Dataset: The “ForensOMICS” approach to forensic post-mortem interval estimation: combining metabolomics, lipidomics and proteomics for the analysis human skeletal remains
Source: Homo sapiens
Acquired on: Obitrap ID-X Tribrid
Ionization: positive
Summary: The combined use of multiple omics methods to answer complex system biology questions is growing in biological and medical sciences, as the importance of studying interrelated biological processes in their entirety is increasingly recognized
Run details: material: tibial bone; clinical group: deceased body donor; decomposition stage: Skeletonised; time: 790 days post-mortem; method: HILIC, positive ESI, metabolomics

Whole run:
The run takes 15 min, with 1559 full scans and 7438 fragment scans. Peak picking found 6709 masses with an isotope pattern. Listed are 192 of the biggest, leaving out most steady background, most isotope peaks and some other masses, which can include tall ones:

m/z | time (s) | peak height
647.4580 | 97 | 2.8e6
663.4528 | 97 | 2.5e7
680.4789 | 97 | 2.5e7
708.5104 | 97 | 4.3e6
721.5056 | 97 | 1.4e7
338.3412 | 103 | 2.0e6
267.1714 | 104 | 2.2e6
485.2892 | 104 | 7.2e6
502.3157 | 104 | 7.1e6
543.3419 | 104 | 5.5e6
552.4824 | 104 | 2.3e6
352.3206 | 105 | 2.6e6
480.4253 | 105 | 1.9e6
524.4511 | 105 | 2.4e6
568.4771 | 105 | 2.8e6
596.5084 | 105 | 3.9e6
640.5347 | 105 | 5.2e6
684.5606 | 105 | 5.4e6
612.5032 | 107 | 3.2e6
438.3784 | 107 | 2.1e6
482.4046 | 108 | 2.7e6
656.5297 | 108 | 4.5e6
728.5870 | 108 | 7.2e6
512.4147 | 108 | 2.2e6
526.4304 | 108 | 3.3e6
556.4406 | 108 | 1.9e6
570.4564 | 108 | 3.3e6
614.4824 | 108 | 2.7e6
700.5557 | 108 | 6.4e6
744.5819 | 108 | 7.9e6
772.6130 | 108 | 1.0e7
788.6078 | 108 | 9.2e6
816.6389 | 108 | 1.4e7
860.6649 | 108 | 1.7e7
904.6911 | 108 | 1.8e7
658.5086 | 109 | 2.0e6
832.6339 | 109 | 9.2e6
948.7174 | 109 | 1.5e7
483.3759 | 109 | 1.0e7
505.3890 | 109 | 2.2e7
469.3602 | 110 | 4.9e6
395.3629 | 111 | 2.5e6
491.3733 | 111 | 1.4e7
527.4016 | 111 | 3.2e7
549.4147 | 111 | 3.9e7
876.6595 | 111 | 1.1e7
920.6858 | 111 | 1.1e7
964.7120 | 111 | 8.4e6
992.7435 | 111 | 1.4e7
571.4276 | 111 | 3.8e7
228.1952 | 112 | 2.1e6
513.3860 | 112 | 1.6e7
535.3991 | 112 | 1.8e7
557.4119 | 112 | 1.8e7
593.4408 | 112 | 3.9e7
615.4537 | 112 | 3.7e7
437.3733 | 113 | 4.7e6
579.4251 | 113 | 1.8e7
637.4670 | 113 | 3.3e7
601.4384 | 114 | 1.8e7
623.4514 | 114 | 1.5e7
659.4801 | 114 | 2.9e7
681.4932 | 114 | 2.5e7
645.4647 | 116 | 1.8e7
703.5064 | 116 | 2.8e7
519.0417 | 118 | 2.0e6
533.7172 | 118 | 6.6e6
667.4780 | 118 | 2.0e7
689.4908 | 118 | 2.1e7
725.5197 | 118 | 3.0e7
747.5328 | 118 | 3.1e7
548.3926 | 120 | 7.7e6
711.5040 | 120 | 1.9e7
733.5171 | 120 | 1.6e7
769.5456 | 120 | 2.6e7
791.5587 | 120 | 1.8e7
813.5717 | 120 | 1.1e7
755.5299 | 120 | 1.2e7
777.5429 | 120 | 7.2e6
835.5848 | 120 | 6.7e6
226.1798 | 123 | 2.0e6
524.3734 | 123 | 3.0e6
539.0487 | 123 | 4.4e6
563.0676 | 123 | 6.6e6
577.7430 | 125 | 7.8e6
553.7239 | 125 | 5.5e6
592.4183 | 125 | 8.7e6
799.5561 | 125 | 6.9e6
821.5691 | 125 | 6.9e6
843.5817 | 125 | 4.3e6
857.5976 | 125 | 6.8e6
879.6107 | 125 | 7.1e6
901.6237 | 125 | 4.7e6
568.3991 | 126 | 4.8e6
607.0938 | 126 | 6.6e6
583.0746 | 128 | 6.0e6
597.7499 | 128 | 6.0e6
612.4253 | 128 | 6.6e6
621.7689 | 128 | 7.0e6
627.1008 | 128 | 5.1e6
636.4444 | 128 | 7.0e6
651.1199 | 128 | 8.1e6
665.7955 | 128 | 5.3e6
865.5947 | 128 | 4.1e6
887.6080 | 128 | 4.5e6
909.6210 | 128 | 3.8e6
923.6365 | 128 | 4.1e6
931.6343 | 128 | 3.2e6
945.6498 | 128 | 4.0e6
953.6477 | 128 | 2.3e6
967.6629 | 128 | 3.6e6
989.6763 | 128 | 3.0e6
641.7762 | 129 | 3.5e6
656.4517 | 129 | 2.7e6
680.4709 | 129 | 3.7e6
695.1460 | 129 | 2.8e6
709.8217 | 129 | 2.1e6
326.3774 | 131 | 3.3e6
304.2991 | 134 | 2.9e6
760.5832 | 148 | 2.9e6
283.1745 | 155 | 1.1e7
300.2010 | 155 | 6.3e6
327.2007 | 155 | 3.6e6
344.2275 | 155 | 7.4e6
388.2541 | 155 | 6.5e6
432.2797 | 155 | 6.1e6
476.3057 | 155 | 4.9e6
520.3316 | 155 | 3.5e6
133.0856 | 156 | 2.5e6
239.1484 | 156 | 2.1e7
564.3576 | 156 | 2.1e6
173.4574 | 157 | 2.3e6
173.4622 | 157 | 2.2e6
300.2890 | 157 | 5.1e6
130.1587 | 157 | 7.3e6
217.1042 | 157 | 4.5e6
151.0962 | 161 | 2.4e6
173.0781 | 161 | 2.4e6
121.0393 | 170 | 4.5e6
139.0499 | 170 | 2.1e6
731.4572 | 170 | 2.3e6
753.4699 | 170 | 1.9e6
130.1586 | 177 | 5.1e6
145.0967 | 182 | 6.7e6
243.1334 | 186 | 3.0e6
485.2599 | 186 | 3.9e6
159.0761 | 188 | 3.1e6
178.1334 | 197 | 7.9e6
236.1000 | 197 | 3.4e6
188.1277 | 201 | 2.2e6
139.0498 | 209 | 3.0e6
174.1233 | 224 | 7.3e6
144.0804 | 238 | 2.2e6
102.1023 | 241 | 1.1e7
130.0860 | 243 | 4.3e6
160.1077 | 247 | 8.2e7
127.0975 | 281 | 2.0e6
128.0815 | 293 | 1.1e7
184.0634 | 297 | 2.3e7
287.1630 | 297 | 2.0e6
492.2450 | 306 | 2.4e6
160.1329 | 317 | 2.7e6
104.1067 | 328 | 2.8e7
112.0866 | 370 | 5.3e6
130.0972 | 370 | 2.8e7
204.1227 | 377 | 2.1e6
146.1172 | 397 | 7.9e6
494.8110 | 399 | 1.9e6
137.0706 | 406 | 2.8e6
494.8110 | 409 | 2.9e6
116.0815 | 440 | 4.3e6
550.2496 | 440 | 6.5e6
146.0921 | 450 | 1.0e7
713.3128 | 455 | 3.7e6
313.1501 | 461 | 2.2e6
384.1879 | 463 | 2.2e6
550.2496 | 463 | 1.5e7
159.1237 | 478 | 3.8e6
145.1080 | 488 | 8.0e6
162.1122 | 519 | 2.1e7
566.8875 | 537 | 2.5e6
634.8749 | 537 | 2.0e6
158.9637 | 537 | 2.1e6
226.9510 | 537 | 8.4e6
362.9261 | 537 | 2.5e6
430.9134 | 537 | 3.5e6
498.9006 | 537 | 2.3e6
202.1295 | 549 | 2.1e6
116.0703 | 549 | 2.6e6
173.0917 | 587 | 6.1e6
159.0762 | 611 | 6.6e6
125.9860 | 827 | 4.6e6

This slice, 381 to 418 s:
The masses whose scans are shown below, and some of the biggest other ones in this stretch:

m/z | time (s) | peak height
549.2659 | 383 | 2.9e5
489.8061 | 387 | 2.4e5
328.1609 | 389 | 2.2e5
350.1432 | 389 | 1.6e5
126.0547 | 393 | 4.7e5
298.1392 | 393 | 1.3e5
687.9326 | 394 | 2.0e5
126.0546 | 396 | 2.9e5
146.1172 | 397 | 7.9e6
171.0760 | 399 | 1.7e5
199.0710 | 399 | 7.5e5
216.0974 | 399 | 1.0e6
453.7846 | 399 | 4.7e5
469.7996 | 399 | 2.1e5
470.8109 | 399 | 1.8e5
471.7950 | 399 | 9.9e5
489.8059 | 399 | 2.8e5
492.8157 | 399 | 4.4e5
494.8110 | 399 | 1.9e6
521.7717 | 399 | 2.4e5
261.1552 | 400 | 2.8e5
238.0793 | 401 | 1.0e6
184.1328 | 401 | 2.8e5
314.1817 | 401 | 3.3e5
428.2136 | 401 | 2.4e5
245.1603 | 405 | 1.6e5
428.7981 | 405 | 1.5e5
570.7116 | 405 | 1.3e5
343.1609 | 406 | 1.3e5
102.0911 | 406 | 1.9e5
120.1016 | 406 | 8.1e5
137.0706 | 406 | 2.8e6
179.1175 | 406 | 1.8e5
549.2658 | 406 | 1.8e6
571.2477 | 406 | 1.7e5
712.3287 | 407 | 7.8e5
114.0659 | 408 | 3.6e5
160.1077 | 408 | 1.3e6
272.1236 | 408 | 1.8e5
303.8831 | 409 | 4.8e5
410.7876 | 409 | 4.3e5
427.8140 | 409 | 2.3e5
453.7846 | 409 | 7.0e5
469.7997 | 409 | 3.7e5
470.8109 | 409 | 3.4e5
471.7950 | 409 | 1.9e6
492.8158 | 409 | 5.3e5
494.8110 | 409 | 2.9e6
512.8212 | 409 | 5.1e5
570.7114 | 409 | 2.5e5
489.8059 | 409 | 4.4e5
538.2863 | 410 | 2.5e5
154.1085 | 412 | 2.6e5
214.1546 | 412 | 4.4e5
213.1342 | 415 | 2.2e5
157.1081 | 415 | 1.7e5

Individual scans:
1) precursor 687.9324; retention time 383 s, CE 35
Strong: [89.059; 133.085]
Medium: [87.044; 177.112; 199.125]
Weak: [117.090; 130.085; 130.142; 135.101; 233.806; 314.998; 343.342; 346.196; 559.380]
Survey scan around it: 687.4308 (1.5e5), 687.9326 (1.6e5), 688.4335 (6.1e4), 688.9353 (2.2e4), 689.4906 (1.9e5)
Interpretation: No annotation. The spectrum may be mixed.

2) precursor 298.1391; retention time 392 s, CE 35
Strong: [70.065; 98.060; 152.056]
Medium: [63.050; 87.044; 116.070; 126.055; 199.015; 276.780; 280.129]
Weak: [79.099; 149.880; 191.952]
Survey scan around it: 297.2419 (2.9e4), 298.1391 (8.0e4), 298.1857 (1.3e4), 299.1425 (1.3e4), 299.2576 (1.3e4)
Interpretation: Tentative composition C13H20N3O5+. Estimated probability 0.81.
Fragment ions:
  70.065 C4H8N+
  87.044 C4H7O2+
  98.060 C5H8NO+
  116.070 C5H10NO2+ (loss of C8H10N2O3)
  126.055 C6H8NO2+ (loss of C7H12N2O3)
  280.129 C13H18N3O4+ (loss of H2O)

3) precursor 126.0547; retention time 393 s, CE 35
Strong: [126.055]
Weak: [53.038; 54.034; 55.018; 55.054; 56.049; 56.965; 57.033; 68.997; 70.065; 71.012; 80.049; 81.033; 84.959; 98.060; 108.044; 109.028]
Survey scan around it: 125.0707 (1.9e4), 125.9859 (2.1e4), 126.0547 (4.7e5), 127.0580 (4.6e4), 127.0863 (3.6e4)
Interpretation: Composition C6H8NO2+; not identified further. Estimated probability 1.00.
Fragment ions:
  53.038 C4H5+ (loss of C2H3NO2)
  54.034 C3H4N+ (loss of C3H4O2)
  55.018 C3H3O+ (loss of C3H5NO)
  55.054 C4H7+ (loss of C2HNO2)
  56.049 C3H6N+ (loss of C3H2O2)
  57.033 C3H5O+ (loss of C3H3NO)
  68.997 C3HO2+ (loss of C3H7N)
  70.065 C4H8N+ (loss of C2O2)
  71.012 C3H3O2+ (loss of C3H5N)
  80.049 C5H6N+ (loss of CH2O2)
  81.033 C5H5O+ (loss of CH3NO)
  98.060 C5H8NO+ (loss of CO)
  108.044 C6H6NO+ (loss of H2O)
  109.028 C6H5O2+ (loss of NH3)
  126.055 precursor

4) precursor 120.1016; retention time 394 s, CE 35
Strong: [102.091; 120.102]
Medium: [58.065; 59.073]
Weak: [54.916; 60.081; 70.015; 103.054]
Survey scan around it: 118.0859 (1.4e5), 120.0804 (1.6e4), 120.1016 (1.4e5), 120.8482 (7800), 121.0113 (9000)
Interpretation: Composition C5H14NO2+; not identified further. Estimated probability 1.00. Likely class: Organonitrogen compounds.
Chance of each structure for C5H13NO2 [M+H]+:
  1-hydroxy-2-(trimethylazaniumyl)ethanolate, C[N+](C)(C)CC([O-])O: 0.47
  not listed: 0.53
Fragment ions:
  58.065 C3H8N+ (loss of C2H6O2)
  60.081 C3H10N+ (loss of C2H4O2)
  102.091 C5H12NO+ (loss of H2O)
  120.102 precursor

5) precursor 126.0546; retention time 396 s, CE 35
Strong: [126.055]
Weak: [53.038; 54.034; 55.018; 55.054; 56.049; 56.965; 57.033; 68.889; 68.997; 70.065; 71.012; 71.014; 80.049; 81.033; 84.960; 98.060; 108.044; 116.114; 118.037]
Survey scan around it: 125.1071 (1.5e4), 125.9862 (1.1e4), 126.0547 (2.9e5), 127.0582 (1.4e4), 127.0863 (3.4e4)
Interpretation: Composition C6H8NO2+; not identified further. Possibly formed in the source. Estimated probability 1.00.
Fragment ions:
  53.038 C4H5+ (loss of C2H3NO2)
  54.034 C3H4N+ (loss of C3H4O2)
  55.018 C3H3O+ (loss of C3H5NO)
  55.054 C4H7+ (loss of C2HNO2)
  56.049 C3H6N+ (loss of C3H2O2)
  57.033 C3H5O+ (loss of C3H3NO)
  68.997 C3HO2+ (loss of C3H7N)
  70.065 C4H8N+ (loss of C2O2)
  71.012 C3H3O2+ (loss of C3H5N)
  80.049 C5H6N+ (loss of CH2O2)
  81.033 C5H5O+ (loss of CH3NO)
  98.060 C5H8NO+ (loss of CO)
  108.044 C6H6NO+ (loss of H2O)
  126.055 precursor

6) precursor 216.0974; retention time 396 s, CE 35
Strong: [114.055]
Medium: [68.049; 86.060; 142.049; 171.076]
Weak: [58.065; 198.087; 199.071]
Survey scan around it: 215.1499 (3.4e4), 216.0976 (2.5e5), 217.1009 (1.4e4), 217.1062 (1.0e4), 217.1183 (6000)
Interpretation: Ion C8H14N3O4+, likely [M+H]+ of C8H13N3O4; structure open. Estimated probability 0.99. Likely class: Carboxylic acids and derivatives.
Chance of each structure for C8H13N3O4 [M+H]+:
  NC(=O)CNC(=O)C1CC(O)CN1C=O (in silico): 0.12
  NC(=O)CNC(=O)CN1CC(O)CC1=O: 0.04
  not listed: 0.84
Fragment ions:
  68.049 C4H6N+ (loss of C4H8N2O4)
  86.060 C4H8NO+ (loss of C4H6N2O3)
  114.055 C5H8NO2+ (loss of C3H6N2O2)
  142.049 C6H8NO3+ (loss of C2H6N2O)
  171.076 C7H11N2O3+ (loss of CH3NO)
  198.087 C8H12N3O3+ (loss of H2O)
  199.071 C8H11N2O4+ (loss of NH3)

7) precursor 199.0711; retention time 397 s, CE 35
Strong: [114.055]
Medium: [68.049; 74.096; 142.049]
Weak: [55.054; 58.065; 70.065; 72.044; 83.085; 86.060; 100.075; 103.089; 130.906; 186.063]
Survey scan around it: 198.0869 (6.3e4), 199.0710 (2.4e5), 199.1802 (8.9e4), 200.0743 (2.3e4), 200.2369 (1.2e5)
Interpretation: Elutes with scan 6, and together they fit one molecule, C8H13N3O4, as [M+H]+ there and [M+H-NH3]+ here. So this ion is probably C8H11N2O4+.
Fragment ions:
  55.054 C4H7+ (loss of C4H4N2O4)
  58.065 C3H8N+ (loss of C5H3NO4)
  68.049 C4H6N+ (loss of C4H5NO4)
  86.060 C4H8NO+ (loss of C4H3NO3)
  100.075 C5H10NO+ (loss of C3HNO3)
  114.055 C5H8NO2+ (loss of C3H3NO2)
  142.049 C6H8NO3+ (loss of C2H3NO)

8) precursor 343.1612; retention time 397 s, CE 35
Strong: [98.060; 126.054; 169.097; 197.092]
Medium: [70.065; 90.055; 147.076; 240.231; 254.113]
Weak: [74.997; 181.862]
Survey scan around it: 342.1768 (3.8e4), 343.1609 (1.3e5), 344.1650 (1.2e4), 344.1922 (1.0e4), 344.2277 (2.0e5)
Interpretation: Tentative composition C14H23N4O6+. A better scan would help confirm this. Estimated probability 0.79.
Fragment ions:
  70.065 C4H8N+
  90.055 C3H8NO2+
  98.060 C5H8NO+
  126.054 C6H8NO2+
  147.076 C5H11N2O3+ (loss of C9H12N2O3)
  169.097 C8H13N2O2+ (loss of C6H10N2O4)
  197.092 C9H13N2O3+ (loss of C5H10N2O3)
  254.113 C11H16N3O4+ (loss of C3H7NO2)

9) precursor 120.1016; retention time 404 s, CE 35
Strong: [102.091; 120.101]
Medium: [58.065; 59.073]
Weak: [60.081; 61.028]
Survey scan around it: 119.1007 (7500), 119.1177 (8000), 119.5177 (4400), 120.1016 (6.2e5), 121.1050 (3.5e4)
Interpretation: Composition C5H14NO2+; not identified further. Estimated probability 1.00. Likely class: Organonitrogen compounds.
Chance of each structure for C5H13NO2 [M+H]+:
  1-hydroxy-2-(trimethylazaniumyl)ethanolate, C[N+](C)(C)CC([O-])O: 0.47
  not listed: 0.53
Fragment ions:
  58.065 C3H8N+ (loss of C2H6O2)
  60.081 C3H10N+ (loss of C2H4O2)
  102.091 C5H12NO+ (loss of H2O)
  120.101 precursor

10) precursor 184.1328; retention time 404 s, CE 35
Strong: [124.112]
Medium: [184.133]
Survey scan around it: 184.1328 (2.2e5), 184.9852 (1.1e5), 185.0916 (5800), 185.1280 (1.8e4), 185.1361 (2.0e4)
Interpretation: Composition C10H18NO2+; not identified further. Estimated probability 0.99.
Fragment ions:
  124.112 C8H14N+ (loss of C2H4O2)
  184.133 precursor

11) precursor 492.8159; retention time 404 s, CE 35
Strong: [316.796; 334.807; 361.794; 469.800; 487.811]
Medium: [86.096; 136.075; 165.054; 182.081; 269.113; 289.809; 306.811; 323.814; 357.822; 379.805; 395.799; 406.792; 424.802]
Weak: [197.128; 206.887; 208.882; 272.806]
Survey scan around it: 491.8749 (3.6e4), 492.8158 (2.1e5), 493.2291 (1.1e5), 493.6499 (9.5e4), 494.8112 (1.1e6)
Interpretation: Reads as inorganic or metal-containing ion. Estimated probability 0.80.

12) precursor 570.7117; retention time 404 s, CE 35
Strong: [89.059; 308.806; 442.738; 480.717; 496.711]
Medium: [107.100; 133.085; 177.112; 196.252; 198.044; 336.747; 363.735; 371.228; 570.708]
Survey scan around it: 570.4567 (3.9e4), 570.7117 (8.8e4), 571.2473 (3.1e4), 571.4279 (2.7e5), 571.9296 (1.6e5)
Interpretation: Reads as inorganic or metal-containing ion. Estimated probability 0.80.

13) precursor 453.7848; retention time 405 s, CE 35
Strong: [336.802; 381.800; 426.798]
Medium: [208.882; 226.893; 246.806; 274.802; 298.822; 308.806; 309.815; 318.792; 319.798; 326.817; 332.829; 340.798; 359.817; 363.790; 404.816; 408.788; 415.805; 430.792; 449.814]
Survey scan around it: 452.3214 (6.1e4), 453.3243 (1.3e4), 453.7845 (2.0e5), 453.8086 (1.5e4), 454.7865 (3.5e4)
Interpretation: Reads as inorganic or metal-containing ion. Estimated probability 0.80.

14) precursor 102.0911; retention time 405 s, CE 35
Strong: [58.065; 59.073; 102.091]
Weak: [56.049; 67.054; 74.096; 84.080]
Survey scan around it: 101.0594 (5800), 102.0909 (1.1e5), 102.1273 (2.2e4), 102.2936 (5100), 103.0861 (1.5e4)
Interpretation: Comes out with scan 4, which has this ion among its fragments, so it may be a piece broken off in the ion source. Going by this scan only: Composition C5H12NO+; not identified further. Estimated probability 0.97. Likely class: Organonitrogen compounds.
Fragment ions:
  58.065 C3H8N+ (loss of C2H4O)
  74.096 C4H12N+ (loss of CO)
  84.080 C5H10N+ (loss of H2O)
  102.091 precursor

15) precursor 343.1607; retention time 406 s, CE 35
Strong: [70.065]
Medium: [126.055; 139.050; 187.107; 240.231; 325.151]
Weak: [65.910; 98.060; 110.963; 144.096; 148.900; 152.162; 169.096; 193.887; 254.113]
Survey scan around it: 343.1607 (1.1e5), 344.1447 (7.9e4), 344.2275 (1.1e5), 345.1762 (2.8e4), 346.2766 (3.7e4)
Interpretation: Tentative composition C14H23N4O6+. Estimated probability 0.81.
Chance of each structure for C14H22N4O6 [M+H]+:
  CC(NC(=O)C1CCCN1C(=O)C(CCC(N)=O)NC=O)C(=O)O (in silico): 0.04
  NC(=O)C1CC(O)CN1C(=O)C1CCCN1C(=O)C(N)CC(=O)O (in silico): 0.03
  CC(=O)NC(CC(N)=O)C(=O)N1CCCC1C(=O)NC(C)C(=O)O (in silico): 0.03
  not listed: 0.90
Fragment ions:
  70.065 C4H8N+
  98.060 C5H8NO+
  126.055 C6H8NO2+
  139.050 C6H7N2O2+
  169.096 C8H13N2O2+ (loss of C6H10N2O4)
  187.107 C8H15N2O3+ (loss of C6H8N2O3)
  254.113 C11H16N3O4+ (loss of C3H7NO2)

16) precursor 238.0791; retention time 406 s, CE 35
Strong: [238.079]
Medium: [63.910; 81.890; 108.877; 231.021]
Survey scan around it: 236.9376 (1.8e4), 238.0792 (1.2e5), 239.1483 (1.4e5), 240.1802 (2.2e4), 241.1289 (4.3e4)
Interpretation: Appears at about the same time as scan 6, and the two masses fit one molecule, C8H13N3O4, as [M+H]+ there and [M+Na]+ here. The ion is then C8H13N3NaO4+.

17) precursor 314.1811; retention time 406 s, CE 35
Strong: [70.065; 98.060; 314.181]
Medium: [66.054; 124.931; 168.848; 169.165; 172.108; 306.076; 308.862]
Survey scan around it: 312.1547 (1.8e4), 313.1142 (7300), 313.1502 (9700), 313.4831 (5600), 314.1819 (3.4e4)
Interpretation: Ion C13H24N5O4+, likely [M+H]+ of C13H23N5O4; structure open. Estimated probability 0.92. Likely class: Carboxylic acids and derivatives. A better scan would help confirm this.
Chance of each structure for C13H23N5O4 [M+H]+:
  COC(=O)C(CCCN=C(N)N)NC(=O)C1CCCN1C=O (in silico): 0.14
  not listed: 0.86
Fragment ions:
  70.065 C4H8N+
  98.060 C5H8NO+
  172.108 C7H14N3O2+ (loss of C6H10N2O2)
  314.181 precursor

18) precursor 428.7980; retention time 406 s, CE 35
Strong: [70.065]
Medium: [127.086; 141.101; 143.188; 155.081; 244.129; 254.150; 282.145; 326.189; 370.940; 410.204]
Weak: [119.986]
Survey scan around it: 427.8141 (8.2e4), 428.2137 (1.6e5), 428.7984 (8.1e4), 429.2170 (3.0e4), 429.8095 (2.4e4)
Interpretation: No confident match or formula. The spectrum may be mixed.

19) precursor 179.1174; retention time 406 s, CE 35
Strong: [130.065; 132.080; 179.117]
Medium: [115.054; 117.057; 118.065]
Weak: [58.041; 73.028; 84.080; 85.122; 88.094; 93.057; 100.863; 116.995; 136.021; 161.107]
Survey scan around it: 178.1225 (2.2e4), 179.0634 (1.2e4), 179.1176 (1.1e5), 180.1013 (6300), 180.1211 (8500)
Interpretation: Composition C10H15N2O+; not identified further. Estimated probability 1.00. Likely class: Pyridines and derivatives.
Fragment ions:
  84.080 C5H10N+ (loss of C5H5NO)
  115.054 C9H7+
  117.057 C8H7N+•
  118.065 C8H8N+ (loss of C2H7NO)
  130.065 C9H8N+
  132.080 C9H10N+ (loss of CH5NO)
  161.107 C10H13N2+ (loss of H2O)
  179.117 precursor

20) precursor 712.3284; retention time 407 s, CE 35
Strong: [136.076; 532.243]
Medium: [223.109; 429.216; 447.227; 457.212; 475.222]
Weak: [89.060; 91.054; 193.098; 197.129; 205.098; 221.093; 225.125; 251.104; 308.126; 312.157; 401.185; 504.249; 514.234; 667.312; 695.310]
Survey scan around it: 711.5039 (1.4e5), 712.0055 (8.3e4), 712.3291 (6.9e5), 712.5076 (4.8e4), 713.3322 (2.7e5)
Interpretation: Ion C34H46N7O10+, likely [M+H]+ of C34H45N7O10; structure open. Estimated probability 0.86.
Chance of each structure for C34H45N7O10 [M+H]+:
  CC(C)CC(NC(=O)C1CCC(=O)N1)C(=O)NC(CO)C(=O)NC(Cc1ccc(O)cc1)C(=O)NCC(=O)NC(Cc1ccc(O)cc1)C(N)=O (in silico): 0.11
  CCC(C)C(NC(=O)C1CCC(=O)N1)C(=O)NC(CO)C(=O)NC(Cc1ccc(O)cc1)C(=O)NCC(=O)NC(Cc1ccc(O)cc1)C(N)=O (in silico): 0.03
  not listed: 0.86
Fragment ions:
  223.109 C14H13N3+•
  429.216 C27H29N2O3+
  447.227 C27H31N2O4+
  457.212 C28H29N2O4+
  475.222 C28H31N2O5+

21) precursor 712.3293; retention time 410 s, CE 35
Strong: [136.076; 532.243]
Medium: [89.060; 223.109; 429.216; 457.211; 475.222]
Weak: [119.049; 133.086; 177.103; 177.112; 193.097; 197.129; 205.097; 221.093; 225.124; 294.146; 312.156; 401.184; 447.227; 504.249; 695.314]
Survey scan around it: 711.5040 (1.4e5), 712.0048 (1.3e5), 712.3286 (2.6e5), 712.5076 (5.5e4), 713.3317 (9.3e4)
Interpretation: Tentative composition C34H46N7O10+. Estimated probability 0.51.
Fragment ions:
  119.049 C8H7O+
  136.076 C8H10NO+
  193.097 C10H13N2O2+
  197.129 C10H17N2O2+
  223.109 C14H13N3+•
  401.184 C25H25N2O3+
  429.216 C27H29N2O3+
  447.227 C27H31N2O4+
  457.211 C28H29N2O4+
  475.222 C28H31N2O5+

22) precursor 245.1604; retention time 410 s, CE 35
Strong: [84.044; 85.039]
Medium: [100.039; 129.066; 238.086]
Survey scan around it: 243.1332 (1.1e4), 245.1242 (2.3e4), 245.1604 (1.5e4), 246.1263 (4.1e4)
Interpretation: Tentative composition C10H21N4O3+. Estimated probability 0.71. The spectrum may be mixed.
Fragment ions:
  84.044 C4H6NO+ (loss of C6H15N3O2)
  85.039 C3H5N2O+ (loss of C7H16N2O2)
  100.039 C4H6NO2+ (loss of C6H15N3O)
  129.066 C5H9N2O2+ (loss of C5H12N2O)

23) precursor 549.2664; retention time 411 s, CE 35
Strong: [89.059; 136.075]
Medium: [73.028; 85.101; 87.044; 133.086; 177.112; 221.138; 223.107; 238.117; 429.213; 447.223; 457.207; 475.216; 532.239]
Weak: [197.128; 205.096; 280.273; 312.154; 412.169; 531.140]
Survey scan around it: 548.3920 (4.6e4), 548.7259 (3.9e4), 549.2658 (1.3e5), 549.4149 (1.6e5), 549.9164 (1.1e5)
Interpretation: Ion C25H37N6O8+, likely [M+NH4]+ of C25H33N5O8; structure open. Estimated probability 0.71. The spectrum may be mixed.
Fragment ions:
  73.028 C3H5O2+
  85.101 C6H13+
  87.044 C4H7O2+
  89.059 C4H9O2+
  133.086 C6H13O3+
  136.075 C8H10NO+
  177.112 C8H17O4+
  197.128 C10H17N2O2+
  205.096 C11H13N2O2+
  223.107 C11H15N2O3+
  238.117 C11H16N3O3+
  312.154 C14H22N3O5+
  412.169 C18H26N3O8+ (loss of C7H11N3)
  429.213 C22H29N4O5+ (loss of C3H8N2O3)
  457.207 C23H29N4O6+ (loss of C2H8N2O2)
  475.216 C23H31N4O7+ (loss of C2H6N2O)
  532.239 C25H34N5O8+ (loss of NH3)

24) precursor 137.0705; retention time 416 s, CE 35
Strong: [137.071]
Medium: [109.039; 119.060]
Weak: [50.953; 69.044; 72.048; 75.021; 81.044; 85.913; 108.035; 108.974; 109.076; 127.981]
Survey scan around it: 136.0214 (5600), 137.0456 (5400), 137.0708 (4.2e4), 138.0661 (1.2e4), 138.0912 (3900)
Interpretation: Composition C7H9N2O+; not identified further. A better scan would help confirm this. Estimated probability 0.98.
Fragment ions:
  69.044 C3H5N2+ (loss of C4H4O)
  81.044 C4H5N2+ (loss of C3H4O)
  109.039 C5H5N2O+ (loss of C2H4)
  109.076 C6H9N2+ (loss of CO)
  119.060 C7H7N2+ (loss of H2O)
  137.071 precursor

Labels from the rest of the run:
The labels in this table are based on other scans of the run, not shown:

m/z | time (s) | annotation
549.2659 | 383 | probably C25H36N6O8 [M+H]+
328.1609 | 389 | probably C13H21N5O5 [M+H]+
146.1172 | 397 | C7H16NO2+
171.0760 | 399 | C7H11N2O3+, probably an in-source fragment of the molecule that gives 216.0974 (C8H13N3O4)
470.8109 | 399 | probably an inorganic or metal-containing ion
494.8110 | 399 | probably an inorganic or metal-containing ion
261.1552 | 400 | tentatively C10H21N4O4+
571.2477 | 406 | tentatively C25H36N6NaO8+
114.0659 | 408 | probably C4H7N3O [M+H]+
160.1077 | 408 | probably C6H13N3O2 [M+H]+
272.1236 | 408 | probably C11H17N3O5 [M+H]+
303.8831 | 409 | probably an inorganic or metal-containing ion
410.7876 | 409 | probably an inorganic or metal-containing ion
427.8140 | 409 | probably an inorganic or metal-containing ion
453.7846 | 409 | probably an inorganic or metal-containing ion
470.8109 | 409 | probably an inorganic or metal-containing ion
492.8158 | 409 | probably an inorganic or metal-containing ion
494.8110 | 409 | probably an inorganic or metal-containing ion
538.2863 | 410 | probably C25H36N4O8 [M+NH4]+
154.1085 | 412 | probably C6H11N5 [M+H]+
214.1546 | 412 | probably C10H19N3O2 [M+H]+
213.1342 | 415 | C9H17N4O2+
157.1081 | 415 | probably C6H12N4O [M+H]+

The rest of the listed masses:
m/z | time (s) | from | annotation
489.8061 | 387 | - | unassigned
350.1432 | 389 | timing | probably [M+Na]+ of the molecule that gives 328.1609 (C13H21N5O5)
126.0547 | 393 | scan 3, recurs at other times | C6H8NO2+ (perhaps background, or a peak's tail)
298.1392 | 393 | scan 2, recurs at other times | tentatively C13H20N3O5+ (perhaps background, or a peak's tail)
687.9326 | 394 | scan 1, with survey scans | probably an isotope peak of 687.4310
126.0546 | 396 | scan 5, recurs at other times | C6H8NO2+ (perhaps background, or a peak's tail)
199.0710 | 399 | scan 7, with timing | probably [M+H-NH3]+ of the molecule that gives 216.0974 (C8H13N3O4)
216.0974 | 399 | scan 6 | probably C8H13N3O4 [M+H]+
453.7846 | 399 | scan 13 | probably an inorganic or metal-containing ion
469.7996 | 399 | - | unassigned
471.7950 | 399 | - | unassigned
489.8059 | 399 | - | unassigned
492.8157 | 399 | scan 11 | probably an inorganic or metal-containing ion
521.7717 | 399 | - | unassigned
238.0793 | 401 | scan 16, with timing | probably [M+Na]+ of the molecule that gives 216.0974 (C8H13N3O4)
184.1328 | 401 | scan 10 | C10H18NO2+
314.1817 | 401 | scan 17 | probably C13H23N5O4 [M+H]+
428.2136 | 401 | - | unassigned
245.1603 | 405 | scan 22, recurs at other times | tentatively C10H21N4O3+ (the spectrum may be mixed) (perhaps background, or a peak's tail)
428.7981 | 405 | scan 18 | unassigned
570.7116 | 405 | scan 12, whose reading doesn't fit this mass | unassigned
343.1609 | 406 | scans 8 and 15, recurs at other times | tentatively C14H23N4O6+ (perhaps background, or a peak's tail)
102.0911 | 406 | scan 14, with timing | C5H12NO+, probably an in-source fragment of the molecule that gives 120.1016 (C5H14NO2+)
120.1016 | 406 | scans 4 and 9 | C5H14NO2+
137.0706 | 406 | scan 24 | probably C7H9N2O+
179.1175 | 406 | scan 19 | C10H15N2O+
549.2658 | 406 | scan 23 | probably C25H33N5O8 [M+NH4]+ (the spectrum may be mixed)
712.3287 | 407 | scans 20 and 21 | probably C34H45N7O10 [M+H]+
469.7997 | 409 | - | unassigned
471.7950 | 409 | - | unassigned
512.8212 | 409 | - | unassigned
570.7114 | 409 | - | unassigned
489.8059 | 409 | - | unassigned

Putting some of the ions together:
- At 389 s, 2 masses probably come from one molecule, C13H21N5O5: 328.1609 [M+H]+ and 350.1432 [M+Na]+.
- At 399 s, 4 masses probably come from one molecule, C8H13N3O4: 216.0974 [M+H]+, 238.0793 [M+Na]+, 199.0710 [M+H-NH3]+ and 171.0760 fragment.